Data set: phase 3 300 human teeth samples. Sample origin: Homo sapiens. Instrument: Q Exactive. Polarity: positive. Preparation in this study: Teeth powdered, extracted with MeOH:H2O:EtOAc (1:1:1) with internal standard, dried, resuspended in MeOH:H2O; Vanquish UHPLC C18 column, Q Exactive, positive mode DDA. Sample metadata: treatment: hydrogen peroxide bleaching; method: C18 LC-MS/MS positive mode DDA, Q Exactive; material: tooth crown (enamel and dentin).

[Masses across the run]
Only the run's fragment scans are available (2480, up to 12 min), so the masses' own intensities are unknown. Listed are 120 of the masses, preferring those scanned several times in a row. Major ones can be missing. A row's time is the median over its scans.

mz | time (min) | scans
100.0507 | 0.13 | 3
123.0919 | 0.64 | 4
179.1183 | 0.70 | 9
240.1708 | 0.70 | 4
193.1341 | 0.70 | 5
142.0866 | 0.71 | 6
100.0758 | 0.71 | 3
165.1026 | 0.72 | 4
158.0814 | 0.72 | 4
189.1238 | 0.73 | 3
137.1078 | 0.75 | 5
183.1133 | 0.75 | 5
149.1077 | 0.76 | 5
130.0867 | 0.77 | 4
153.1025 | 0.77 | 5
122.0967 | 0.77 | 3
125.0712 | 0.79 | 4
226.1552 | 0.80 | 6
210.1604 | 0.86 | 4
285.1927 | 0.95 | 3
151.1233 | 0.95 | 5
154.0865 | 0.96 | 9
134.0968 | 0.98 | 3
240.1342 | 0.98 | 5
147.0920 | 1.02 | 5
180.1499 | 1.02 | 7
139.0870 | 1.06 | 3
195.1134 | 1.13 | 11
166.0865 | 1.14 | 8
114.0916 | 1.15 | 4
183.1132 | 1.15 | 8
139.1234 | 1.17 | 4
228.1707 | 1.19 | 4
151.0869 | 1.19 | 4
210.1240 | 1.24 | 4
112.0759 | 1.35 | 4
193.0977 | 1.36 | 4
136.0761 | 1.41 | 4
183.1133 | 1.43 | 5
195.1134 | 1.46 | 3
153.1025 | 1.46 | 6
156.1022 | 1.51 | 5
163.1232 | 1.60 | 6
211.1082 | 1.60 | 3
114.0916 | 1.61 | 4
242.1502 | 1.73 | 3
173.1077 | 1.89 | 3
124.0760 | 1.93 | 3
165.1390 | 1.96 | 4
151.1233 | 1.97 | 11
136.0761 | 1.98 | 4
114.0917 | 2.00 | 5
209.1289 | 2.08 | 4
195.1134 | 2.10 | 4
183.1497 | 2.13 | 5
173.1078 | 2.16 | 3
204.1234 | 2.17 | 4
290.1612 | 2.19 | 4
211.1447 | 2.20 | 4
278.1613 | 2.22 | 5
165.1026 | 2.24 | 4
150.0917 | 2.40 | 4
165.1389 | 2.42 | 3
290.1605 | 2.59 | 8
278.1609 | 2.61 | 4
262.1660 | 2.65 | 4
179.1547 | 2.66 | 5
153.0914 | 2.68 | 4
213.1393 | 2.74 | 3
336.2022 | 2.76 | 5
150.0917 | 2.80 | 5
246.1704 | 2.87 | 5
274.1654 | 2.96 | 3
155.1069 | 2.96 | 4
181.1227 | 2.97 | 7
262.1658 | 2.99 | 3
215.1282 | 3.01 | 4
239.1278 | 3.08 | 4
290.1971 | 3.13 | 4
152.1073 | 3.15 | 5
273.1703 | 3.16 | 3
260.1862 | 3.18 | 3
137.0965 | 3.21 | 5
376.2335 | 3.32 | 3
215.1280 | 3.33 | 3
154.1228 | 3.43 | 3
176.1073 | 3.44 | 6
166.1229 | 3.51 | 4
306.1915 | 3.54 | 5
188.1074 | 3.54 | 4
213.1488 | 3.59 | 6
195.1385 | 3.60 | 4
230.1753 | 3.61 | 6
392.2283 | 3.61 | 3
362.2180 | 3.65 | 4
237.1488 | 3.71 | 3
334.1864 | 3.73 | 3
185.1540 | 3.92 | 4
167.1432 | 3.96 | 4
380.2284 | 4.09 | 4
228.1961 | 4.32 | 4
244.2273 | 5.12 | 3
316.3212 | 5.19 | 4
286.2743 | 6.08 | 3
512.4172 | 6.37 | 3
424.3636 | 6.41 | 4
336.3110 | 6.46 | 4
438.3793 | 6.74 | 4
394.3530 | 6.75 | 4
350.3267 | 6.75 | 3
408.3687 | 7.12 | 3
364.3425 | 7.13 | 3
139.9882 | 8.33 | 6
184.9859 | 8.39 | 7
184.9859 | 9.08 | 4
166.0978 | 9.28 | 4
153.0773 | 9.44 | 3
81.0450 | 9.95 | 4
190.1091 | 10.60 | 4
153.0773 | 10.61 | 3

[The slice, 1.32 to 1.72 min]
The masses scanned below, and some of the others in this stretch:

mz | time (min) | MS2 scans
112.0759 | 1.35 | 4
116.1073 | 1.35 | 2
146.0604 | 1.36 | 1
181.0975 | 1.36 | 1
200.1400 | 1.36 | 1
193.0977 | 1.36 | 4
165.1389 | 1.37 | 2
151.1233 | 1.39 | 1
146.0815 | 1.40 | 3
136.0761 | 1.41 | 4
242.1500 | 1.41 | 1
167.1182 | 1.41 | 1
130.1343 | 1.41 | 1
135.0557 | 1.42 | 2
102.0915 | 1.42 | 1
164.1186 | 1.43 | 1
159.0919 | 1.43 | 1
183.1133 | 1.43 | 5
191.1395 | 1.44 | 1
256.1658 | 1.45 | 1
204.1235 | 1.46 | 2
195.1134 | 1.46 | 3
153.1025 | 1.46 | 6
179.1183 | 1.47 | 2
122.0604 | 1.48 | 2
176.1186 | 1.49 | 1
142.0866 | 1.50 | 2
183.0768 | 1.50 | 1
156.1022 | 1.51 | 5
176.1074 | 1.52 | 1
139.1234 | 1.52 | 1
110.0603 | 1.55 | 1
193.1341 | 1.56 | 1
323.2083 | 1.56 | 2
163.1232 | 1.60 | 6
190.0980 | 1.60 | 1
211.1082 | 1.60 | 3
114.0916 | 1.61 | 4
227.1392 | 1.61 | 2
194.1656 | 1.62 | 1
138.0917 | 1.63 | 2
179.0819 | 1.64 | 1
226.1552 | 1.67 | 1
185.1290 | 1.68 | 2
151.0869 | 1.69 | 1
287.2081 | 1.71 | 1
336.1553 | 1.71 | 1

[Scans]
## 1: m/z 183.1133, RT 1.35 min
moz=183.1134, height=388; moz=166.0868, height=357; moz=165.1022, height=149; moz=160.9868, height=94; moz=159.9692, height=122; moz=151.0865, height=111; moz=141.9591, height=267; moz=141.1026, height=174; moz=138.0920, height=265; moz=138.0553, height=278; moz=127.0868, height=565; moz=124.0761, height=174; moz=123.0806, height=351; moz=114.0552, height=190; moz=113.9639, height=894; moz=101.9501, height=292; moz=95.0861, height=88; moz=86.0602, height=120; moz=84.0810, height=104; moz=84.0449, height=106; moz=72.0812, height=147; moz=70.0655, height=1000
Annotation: Ion formula C9H15N2O2+; adduct and structure open. This scan alone may not settle the call.
Peak assignments:
70.0655 = C4H8N+
72.0812 = C4H10N+
84.0449 = C4H6NO+
84.0810 = C5H10N+
86.0602 = C4H8NO+
95.0861 = C7H11+
114.0552 = C5H8NO2+
124.0761 = C7H10NO+
127.0868 = C6H11N2O+
138.0553 = C7H8NO2+
138.0920 = C8H12NO+
141.1026 = C7H13N2O+
151.0865 = C8H11N2O+
165.1022 = C9H13N2O+
166.0868 = C9H12NO2+
183.1134 = precursor

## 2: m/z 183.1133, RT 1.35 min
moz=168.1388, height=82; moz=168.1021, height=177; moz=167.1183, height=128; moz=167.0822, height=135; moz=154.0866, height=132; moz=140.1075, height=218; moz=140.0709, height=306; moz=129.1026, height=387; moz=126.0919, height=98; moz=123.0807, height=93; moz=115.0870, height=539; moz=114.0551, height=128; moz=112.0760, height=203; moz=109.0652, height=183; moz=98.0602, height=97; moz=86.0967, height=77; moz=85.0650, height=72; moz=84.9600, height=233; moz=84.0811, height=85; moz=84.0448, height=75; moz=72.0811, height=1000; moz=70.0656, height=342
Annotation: Ion formula probably C9H15N2O2+. This scan alone may not settle the call.
Peak assignments:
70.0656 = C4H8N+
72.0811 = C4H10N+
84.0448 = C4H6NO+
84.0811 = C5H10N+
85.0650 = C5H9O+
86.0967 = C5H12N+
98.0602 = C5H8NO+
109.0652 = C7H9O+
112.0760 = C6H10NO+
114.0551 = C5H8NO2+
115.0870 = C5H11N2O+
126.0919 = C7H12NO+
129.1026 = C6H13N2O+
140.0709 = C7H10NO2+
140.1075 = C8H14NO+
154.0866 = C8H12NO2+
167.0822 = C8H11N2O2+

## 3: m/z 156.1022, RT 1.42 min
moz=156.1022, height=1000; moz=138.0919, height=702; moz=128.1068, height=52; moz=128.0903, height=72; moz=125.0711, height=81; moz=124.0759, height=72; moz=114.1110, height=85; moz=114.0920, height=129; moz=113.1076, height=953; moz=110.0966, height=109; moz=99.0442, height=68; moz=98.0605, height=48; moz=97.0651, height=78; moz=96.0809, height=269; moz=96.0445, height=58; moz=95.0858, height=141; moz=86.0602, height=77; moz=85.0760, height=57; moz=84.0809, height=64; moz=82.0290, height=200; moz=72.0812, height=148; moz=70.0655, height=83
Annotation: Ion C8H14NO2+, likely [M+H]+ of C8H13NO2; structure open.
Peak assignments:
70.0655 = C4H8N+
72.0812 = C4H10N+
82.0290 = C4H4NO+
84.0809 = C5H10N+
86.0602 = C4H8NO+
95.0858 = C7H11+
96.0445 = C5H6NO+
96.0809 = C6H10N+
97.0651 = C6H9O+
98.0605 = C5H8NO+
99.0442 = C5H7O2+
110.0966 = C7H12N+
114.0920 = C6H12NO+
124.0759 = C7H10NO+
128.1068 = C7H14NO+
138.0919 = C8H12NO+
156.1022 = precursor

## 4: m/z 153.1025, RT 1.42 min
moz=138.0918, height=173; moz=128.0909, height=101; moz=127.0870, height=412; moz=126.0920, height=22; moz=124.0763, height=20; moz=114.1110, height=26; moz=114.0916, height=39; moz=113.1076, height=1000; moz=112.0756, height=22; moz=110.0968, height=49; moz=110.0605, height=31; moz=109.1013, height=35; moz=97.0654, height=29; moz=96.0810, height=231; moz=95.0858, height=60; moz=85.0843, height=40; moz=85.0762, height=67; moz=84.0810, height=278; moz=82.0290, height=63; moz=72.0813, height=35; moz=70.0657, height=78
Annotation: Ion formula probably C8H13N2O+.
Peak assignments:
70.0657 = C4H8N+
82.0290 = C4H4NO+
84.0810 = C5H10N+
85.0762 = C4H9N2+
95.0858 = C7H11+
96.0810 = C6H10N+
110.0968 = C7H12N+
127.0870 = C6H11N2O+

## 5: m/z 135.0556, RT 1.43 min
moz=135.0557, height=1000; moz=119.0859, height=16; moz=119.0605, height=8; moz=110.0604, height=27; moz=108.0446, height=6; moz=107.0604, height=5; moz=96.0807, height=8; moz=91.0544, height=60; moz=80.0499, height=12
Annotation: Ion formula C7H7N2O+; adduct and structure open.

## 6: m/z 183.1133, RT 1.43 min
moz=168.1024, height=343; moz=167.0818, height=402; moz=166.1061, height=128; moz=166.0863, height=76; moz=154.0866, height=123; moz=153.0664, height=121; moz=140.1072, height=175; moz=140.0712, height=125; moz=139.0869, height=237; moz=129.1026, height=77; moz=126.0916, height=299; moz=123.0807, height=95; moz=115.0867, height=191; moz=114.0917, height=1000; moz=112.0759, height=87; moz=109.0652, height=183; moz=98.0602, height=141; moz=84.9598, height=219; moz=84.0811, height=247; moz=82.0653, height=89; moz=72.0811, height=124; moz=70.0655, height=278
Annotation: Ion formula probably C9H15N2O2+.
Peak assignments:
70.0655 = C4H8N+
72.0811 = C4H10N+
82.0653 = C5H8N+
84.0811 = C5H10N+
98.0602 = C5H8NO+
109.0652 = C7H9O+
112.0759 = C6H10NO+
114.0917 = C6H12NO+
115.0867 = C5H11N2O+
126.0916 = C7H12NO+
129.1026 = C6H13N2O+
139.0869 = C7H11N2O+
140.0712 = C7H10NO2+
140.1072 = C8H14NO+
153.0664 = C7H9N2O2+
154.0866 = C8H12NO2+
166.0863 = C9H12NO2+
167.0818 = C8H11N2O2+

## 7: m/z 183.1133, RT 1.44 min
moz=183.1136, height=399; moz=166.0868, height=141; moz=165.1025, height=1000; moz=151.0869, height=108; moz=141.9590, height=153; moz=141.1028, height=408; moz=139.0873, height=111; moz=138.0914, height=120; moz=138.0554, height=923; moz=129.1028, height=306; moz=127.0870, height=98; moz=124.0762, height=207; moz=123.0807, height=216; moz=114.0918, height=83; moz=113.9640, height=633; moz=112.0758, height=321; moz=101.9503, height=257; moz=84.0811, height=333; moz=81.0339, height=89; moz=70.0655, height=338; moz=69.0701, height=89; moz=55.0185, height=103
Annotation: Ion C9H15N2O2+, likely [M+H]+ of C9H14N2O2; structure open. This scan alone may not settle the call.
Peak assignments:
55.0185 = C3H3O+
69.0701 = C5H9+
70.0655 = C4H8N+
81.0339 = C5H5O+
84.0811 = C5H10N+
112.0758 = C6H10NO+
114.0918 = C6H12NO+
124.0762 = C7H10NO+
127.0870 = C6H11N2O+
129.1028 = C6H13N2O+
138.0554 = C7H8NO2+
138.0914 = C8H12NO+
139.0873 = C7H11N2O+
141.1028 = C7H13N2O+
151.0869 = C8H11N2O+
165.1025 = C9H13N2O+
166.0868 = C9H12NO2+
183.1136 = precursor

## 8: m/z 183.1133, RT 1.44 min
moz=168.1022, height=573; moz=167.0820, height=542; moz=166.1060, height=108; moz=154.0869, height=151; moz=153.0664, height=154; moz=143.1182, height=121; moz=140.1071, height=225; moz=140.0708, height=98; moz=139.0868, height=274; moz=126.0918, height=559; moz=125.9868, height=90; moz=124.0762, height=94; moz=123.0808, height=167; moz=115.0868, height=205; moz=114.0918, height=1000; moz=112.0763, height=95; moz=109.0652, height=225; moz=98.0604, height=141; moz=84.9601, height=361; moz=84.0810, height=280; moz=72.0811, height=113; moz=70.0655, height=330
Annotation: Ion formula probably C9H15N2O2+.
Peak assignments:
70.0655 = C4H8N+
72.0811 = C4H10N+
84.0810 = C5H10N+
98.0604 = C5H8NO+
109.0652 = C7H9O+
112.0763 = C6H10NO+
114.0918 = C6H12NO+
115.0868 = C5H11N2O+
124.0762 = C7H10NO+
126.0918 = C7H12NO+
139.0868 = C7H11N2O+
140.0708 = C7H10NO2+
140.1071 = C8H14NO+
153.0664 = C7H9N2O2+
154.0869 = C8H12NO2+
167.0820 = C8H11N2O2+

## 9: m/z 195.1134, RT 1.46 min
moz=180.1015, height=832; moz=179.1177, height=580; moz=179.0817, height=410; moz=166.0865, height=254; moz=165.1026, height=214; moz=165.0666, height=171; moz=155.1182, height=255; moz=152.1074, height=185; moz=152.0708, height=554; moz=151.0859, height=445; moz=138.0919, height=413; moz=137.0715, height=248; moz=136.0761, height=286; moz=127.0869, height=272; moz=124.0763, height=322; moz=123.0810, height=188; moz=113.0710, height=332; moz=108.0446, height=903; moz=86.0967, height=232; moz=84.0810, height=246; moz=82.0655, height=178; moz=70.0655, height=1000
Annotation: Ion formula C10H15N2O2+; adduct and structure open. This scan alone may not settle the call.
Structure candidates for C10H14N2O2 [M+H]+, most likely first:
0.11 O=C1C2CCCN2C(=O)C2CCCN12
0.04 Laccarin, CC(O)=C1C(O)=NC2C1=NCCC2C
0.85 not listed
Peak assignments:
70.0655 = C4H8N+
82.0655 = C5H8N+
84.0810 = C5H10N+
86.0967 = C5H12N+
108.0446 = C6H6NO+
113.0710 = C5H9N2O+
124.0763 = C7H10NO+
127.0869 = C6H11N2O+
136.0761 = C8H10NO+
137.0715 = C7H9N2O+
138.0919 = C8H12NO+
152.0708 = C8H10NO2+
152.1074 = C9H14NO+
165.0666 = C8H9N2O2+
165.1026 = C9H13N2O+
166.0865 = C9H12NO2+
179.0817 = C9H11N2O2+

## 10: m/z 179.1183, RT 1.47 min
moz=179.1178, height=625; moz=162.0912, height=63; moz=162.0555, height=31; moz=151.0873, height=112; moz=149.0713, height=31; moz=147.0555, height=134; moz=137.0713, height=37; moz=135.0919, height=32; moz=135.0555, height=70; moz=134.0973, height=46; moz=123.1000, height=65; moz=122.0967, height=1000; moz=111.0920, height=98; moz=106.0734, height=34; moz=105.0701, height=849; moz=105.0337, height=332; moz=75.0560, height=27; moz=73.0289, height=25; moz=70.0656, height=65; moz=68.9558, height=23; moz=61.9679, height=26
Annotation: Ion formula C10H15N2O+; adduct and structure open. Class: Carboxylic acids and derivatives.
Peak assignments:
70.0656 = C4H8N+
105.0337 = C7H5O+
105.0701 = C8H9+
111.0920 = C6H11N2+
122.0967 = C8H12N+
134.0973 = C9H12N+
135.0555 = C7H7N2O+
151.0873 = C8H11N2O+
162.0912 = C10H12NO+
179.1178 = precursor

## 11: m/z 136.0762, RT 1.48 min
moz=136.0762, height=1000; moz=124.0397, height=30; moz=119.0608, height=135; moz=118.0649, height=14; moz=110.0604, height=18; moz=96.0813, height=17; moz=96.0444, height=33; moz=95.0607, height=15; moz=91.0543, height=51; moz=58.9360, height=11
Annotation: Ion formula C8H10NO+; adduct and structure open.

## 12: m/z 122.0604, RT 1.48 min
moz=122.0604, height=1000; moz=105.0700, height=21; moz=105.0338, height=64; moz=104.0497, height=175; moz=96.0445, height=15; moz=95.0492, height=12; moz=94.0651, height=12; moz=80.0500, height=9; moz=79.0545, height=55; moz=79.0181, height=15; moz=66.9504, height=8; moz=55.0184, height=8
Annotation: Ion formula C7H8NO+; adduct and structure open.
Peak assignments:
55.0184 = C3H3O+
79.0181 = C5H3O+
79.0545 = C6H7+
80.0500 = C5H6N+
94.0651 = C6H8N+
95.0492 = C6H7O+
96.0445 = C5H6NO+
104.0497 = C7H6N+
105.0338 = C7H5O+
122.0604 = precursor

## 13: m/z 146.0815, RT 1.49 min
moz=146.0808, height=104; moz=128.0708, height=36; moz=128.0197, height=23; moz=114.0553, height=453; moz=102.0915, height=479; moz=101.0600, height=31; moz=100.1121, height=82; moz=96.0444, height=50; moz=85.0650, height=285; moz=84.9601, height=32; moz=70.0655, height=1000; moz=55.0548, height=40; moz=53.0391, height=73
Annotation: Ion formula C6H12NO3+; adduct and structure open.
Peak assignments:
53.0391 = C4H5+
55.0548 = C4H7+
70.0655 = C4H8N+
85.0650 = C5H9O+
96.0444 = C5H6NO+
102.0915 = C5H12NO+
114.0553 = C5H8NO2+
146.0808 = precursor

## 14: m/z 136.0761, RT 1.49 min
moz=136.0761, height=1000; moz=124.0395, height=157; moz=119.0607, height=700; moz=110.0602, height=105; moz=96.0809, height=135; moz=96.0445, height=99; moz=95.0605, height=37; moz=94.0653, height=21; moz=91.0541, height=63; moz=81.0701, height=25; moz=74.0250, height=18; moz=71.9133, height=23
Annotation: Ion formula C8H10NO+; adduct and structure open.

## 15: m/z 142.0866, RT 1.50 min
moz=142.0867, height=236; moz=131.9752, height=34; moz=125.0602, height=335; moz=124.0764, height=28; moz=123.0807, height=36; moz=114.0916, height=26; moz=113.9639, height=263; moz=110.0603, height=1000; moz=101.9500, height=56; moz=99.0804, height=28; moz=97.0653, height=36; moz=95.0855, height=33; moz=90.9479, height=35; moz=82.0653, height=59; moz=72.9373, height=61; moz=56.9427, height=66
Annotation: Ion C7H12NO2+, likely [M+H]+ of C7H11NO2; structure open.
Peak assignments:
82.0653 = C5H8N+
110.0603 = C6H8NO+
125.0602 = C7H9O2+
142.0867 = precursor

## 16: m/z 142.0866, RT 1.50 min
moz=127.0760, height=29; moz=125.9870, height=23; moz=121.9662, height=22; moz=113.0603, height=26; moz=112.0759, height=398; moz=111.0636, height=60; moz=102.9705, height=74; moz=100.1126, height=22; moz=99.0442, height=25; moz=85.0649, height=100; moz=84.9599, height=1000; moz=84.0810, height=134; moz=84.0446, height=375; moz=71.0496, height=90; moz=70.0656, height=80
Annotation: Ion formula C7H12NO2+; adduct and structure open.
Peak assignments:
70.0656 = C4H8N+
71.0496 = C4H7O+
84.0446 = C4H6NO+
84.0810 = C5H10N+
85.0649 = C5H9O+
112.0759 = C6H10NO+

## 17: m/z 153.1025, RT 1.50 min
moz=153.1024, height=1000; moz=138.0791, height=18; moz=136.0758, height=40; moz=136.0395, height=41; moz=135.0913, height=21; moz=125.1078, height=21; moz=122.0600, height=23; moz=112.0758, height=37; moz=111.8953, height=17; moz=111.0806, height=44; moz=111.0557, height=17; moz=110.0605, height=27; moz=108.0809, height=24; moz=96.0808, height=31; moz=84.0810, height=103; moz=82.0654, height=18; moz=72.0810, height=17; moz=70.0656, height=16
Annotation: Ion formula C8H13N2O+; adduct and structure open.
Peak assignments:
70.0656 = C4H8N+
72.0810 = C4H10N+
82.0654 = C5H8N+
84.0810 = C5H10N+
96.0808 = C6H10N+
108.0809 = C7H10N+
110.0605 = C6H8NO+
111.0557 = C5H7N2O+
111.0806 = C7H11O+
112.0758 = C6H10NO+
122.0600 = C7H8NO+
125.1078 = C7H13N2+
135.0913 = C8H11N2+
136.0758 = C8H10NO+
138.0791 = C7H10N2O+•
153.1024 = precursor

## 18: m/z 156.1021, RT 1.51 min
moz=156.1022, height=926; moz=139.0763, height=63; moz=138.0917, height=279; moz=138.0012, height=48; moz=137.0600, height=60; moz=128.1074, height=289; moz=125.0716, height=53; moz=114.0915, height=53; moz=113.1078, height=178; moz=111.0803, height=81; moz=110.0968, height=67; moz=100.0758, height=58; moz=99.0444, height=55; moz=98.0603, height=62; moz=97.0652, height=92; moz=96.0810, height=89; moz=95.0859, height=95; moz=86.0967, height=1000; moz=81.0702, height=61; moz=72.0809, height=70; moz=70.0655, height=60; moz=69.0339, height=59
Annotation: Ion formula C8H14NO2+; adduct and structure open.
Peak assignments:
69.0339 = C4H5O+
70.0655 = C4H8N+
72.0809 = C4H10N+
81.0702 = C6H9+
86.0967 = C5H12N+
95.0859 = C7H11+
96.0810 = C6H10N+
97.0652 = C6H9O+
98.0603 = C5H8NO+
99.0444 = C5H7O2+
100.0758 = C5H10NO+
110.0968 = C7H12N+
111.0803 = C7H11O+
114.0915 = C6H12NO+
128.1074 = C7H14NO+
138.0917 = C8H12NO+
139.0763 = C8H11O2+
156.1022 = precursor

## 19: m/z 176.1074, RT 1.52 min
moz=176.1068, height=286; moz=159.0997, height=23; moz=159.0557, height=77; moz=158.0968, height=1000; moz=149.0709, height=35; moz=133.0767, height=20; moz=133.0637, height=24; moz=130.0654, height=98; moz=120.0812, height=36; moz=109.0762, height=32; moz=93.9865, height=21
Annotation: Ion C11H14NO+, likely [M+H]+ of C11H13NO; structure open.
Peak assignments:
130.0654 = C9H8N+
158.0968 = C11H12N+
176.1068 = precursor

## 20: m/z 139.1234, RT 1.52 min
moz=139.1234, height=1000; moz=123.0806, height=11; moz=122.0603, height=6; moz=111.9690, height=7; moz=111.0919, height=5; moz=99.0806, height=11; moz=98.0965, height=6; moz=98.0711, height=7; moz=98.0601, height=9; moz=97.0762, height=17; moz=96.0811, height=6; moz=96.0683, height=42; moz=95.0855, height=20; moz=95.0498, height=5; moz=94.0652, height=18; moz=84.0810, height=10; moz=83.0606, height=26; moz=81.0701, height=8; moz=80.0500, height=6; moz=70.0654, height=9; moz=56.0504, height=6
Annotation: Ion C8H15N2+, likely [M+H]+ of C8H14N2; structure open.
Structure candidates, most likely first:
0.12 C4mim, CCCCn1cc[n+](C)c1 as [M]+
0.06 1-methyl-5-(2-methylpropyl)imidazole, CC(C)Cc1cncn1C as [M+H]+
0.06 5-butyl-2-methyl-1H-imidazole, CCCCc1cnc(C)[nH]1 as [M+H]+
0.76 not listed
Peak assignments:
56.0504 = C3H6N+
70.0654 = C4H8N+
80.0500 = C5H6N+
81.0701 = C6H9+
83.0606 = C4H7N2+
84.0810 = C5H10N+
94.0652 = C6H8N+
95.0855 = C7H11+
96.0811 = C6H10N+
97.0762 = C5H9N2+
98.0965 = C6H12N+
111.0919 = C6H11N2+
139.1234 = precursor

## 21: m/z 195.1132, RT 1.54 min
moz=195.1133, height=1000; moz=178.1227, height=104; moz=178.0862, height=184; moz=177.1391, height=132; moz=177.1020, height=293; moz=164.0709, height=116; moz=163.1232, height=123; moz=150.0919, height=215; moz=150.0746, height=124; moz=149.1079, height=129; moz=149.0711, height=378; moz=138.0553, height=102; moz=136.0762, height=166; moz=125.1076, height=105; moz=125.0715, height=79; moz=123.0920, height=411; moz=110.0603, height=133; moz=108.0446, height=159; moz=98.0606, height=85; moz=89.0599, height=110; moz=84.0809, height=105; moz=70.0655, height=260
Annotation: Ion formula C10H15N2O2+; adduct and structure open.
Structure candidates for C10H14N2O2 [M+H]+, most likely first:
0.14 O=C1C2CCCN2C(=O)C2CCCN12
0.05 Laccarin, CC(O)=C1C(O)=NC2C1=NCCC2C
0.81 not listed
Peak assignments:
70.0655 = C4H8N+
84.0809 = C5H10N+
98.0606 = C5H8NO+
108.0446 = C6H6NO+
110.0603 = C6H8NO+
125.0715 = C6H9N2O+
125.1076 = C7H13N2+
136.0762 = C8H10NO+
138.0553 = C7H8NO2+
149.0711 = C8H9N2O+
149.1079 = C9H13N2+
150.0919 = C9H12NO+
164.0709 = C9H10NO2+
177.1020 = C10H13N2O+
178.0862 = C10H12NO2+
195.1133 = precursor

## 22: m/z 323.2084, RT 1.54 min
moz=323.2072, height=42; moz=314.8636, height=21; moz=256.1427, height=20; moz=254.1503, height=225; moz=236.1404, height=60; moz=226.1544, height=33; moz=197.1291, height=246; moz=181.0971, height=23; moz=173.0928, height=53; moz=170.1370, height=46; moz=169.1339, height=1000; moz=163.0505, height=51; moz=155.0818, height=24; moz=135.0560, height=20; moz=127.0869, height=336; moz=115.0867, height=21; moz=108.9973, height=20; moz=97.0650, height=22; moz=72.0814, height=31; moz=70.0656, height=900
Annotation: Ion C16H27N4O3+, likely [M+H]+ of C16H26N4O3; structure open.
Peak assignments:
70.0656 = C4H8N+
127.0869 = C6H11N2O+
163.0505 = C8H7N2O2+
169.1339 = C9H17N2O+
173.0928 = C7H13N2O3+
197.1291 = C10H17N2O2+
236.1404 = C12H18N3O2+
254.1503 = C12H20N3O3+
323.2072 = precursor

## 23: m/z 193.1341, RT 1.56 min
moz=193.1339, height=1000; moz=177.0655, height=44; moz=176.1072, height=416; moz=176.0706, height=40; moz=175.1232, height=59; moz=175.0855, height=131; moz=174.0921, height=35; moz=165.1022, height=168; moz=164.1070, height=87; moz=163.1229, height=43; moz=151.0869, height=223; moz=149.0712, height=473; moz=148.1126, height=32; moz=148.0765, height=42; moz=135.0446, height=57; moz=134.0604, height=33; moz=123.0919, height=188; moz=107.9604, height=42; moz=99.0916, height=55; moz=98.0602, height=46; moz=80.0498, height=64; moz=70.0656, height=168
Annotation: Elutes with scan 19, and together they fit one molecule, C11H13NO, as [M+H]+ there and [M+NH4]+ here. So this ion is probably C11H17N2O+.
Peak assignments:
70.0656 = C4H8N+
80.0498 = C5H6N+
98.0602 = C5H8NO+
99.0916 = C5H11N2+
134.0604 = C8H8NO+
148.0765 = C9H10NO+
148.1126 = C10H14N+
149.0712 = C8H9N2O+
151.0869 = C8H11N2O+
163.1229 = C10H15N2+
164.1070 = C10H14NO+
165.1022 = C9H13N2O+
175.1232 = C11H15N2+
176.1072 = C11H14NO+
193.1339 = precursor

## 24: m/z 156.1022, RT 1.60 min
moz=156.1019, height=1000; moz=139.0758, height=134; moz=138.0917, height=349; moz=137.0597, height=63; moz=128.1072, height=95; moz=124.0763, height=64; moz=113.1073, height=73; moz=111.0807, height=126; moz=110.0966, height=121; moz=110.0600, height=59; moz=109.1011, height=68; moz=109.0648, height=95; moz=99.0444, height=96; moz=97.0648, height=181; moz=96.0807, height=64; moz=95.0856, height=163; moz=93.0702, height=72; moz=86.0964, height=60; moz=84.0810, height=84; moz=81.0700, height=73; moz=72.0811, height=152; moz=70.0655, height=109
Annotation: Ion C8H14NO2+, likely [M+H]+ of C8H13NO2; structure open.
Peak assignments:
70.0655 = C4H8N+
72.0811 = C4H10N+
81.0700 = C6H9+
84.0810 = C5H10N+
86.0964 = C5H12N+
93.0702 = C7H9+
95.0856 = C7H11+
96.0807 = C6H10N+
97.0648 = C6H9O+
99.0444 = C5H7O2+
109.0648 = C7H9O+
110.0600 = C6H8NO+
110.0966 = C7H12N+
111.0807 = C7H11O+
124.0763 = C7H10NO+
128.1072 = C7H14NO+
138.0917 = C8H12NO+
139.0758 = C8H11O2+
156.1019 = precursor

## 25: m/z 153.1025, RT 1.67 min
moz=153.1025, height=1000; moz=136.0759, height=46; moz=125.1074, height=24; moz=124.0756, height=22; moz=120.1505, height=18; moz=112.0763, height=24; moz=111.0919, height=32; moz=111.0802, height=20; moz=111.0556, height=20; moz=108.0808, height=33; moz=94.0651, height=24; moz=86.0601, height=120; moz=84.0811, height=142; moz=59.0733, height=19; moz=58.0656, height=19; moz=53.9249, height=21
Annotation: Ion formula C8H13N2O+; adduct and structure open.
Peak assignments:
58.0656 = C3H8N+
84.0811 = C5H10N+
86.0601 = C4H8NO+
94.0651 = C6H8N+
108.0808 = C7H10N+
111.0556 = C5H7N2O+
111.0802 = C7H11O+
111.0919 = C6H11N2+
112.0763 = C6H10NO+
124.0756 = C7H10NO+
125.1074 = C7H13N2+
136.0759 = C8H10NO+
153.1025 = precursor

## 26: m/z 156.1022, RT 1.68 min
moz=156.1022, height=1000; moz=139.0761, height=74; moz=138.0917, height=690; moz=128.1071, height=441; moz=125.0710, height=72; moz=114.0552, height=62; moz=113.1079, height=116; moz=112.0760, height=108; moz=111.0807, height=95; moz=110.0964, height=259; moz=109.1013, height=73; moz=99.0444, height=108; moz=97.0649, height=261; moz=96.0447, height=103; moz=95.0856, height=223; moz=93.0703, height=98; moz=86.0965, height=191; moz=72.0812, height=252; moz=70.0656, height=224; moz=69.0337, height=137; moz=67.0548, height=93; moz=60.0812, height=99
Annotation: Ion formula C8H14NO2+; adduct and structure open.
Peak assignments:
60.0812 = C3H10N+
67.0548 = C5H7+
69.0337 = C4H5O+
70.0656 = C4H8N+
72.0812 = C4H10N+
86.0965 = C5H12N+
93.0703 = C7H9+
95.0856 = C7H11+
96.0447 = C5H6NO+
97.0649 = C6H9O+
99.0444 = C5H7O2+
110.0964 = C7H12N+
111.0807 = C7H11O+
112.0760 = C6H10NO+
114.0552 = C5H8NO2+
128.1071 = C7H14NO+
138.0917 = C8H12NO+
139.0761 = C8H11O2+
156.1022 = precursor

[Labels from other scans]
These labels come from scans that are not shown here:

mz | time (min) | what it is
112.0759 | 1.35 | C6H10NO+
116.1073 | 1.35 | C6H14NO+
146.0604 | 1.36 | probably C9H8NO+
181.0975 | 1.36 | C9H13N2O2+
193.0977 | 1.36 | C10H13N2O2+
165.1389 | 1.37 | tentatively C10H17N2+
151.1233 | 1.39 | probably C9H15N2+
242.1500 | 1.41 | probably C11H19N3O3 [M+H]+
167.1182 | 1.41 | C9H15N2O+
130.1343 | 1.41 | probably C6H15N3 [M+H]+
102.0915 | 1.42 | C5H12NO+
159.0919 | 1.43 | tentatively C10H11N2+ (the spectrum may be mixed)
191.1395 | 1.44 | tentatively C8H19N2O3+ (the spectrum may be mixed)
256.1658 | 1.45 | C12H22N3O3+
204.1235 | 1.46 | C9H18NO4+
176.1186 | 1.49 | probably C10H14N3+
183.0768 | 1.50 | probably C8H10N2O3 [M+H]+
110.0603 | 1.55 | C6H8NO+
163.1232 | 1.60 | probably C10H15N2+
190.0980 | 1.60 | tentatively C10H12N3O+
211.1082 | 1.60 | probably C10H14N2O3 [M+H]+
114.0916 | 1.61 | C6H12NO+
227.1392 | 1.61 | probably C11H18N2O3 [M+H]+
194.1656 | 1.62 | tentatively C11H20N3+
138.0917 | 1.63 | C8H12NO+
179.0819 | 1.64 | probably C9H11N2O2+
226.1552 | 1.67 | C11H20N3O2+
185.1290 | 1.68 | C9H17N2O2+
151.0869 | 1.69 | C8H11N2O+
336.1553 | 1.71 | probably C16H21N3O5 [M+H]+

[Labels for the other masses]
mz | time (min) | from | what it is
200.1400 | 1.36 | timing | probably [M+NH4]+ of the molecule that gives 183.1133 (C9H14N2O2)
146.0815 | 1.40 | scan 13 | C6H12NO3+
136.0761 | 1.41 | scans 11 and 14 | probably C8H10NO+
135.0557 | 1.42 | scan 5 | probably C7H7N2O+
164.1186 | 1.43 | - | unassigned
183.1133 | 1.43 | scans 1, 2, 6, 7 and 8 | probably C9H14N2O2 [M+H]+
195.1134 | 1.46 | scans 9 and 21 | probably C10H15N2O2+
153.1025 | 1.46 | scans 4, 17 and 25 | tentatively C8H13N2O+
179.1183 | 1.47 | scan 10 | C10H15N2O+
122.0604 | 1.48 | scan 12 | C7H8NO+
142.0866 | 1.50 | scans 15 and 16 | probably C7H11NO2 [M+H]+
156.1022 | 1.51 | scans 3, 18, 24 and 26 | probably C8H13NO2 [M+H]+
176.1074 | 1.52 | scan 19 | probably C11H13NO [M+H]+
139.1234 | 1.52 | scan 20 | probably C8H14N2 [M+H]+
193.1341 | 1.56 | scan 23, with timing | probably [M+NH4]+ of the molecule that gives 176.1074 (C11H13NO)
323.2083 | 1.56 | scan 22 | probably C16H26N4O3 [M+H]+
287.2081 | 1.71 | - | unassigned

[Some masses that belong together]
- At 1.43 min, 2 masses probably come from one molecule, C9H14N2O2: 183.1133 [M+H]+ and 200.1400 [M+NH4]+.
- At 1.52 min, 2 masses probably come from one molecule, C11H13NO: 176.1074 [M+H]+ and 193.1341 [M+NH4]+.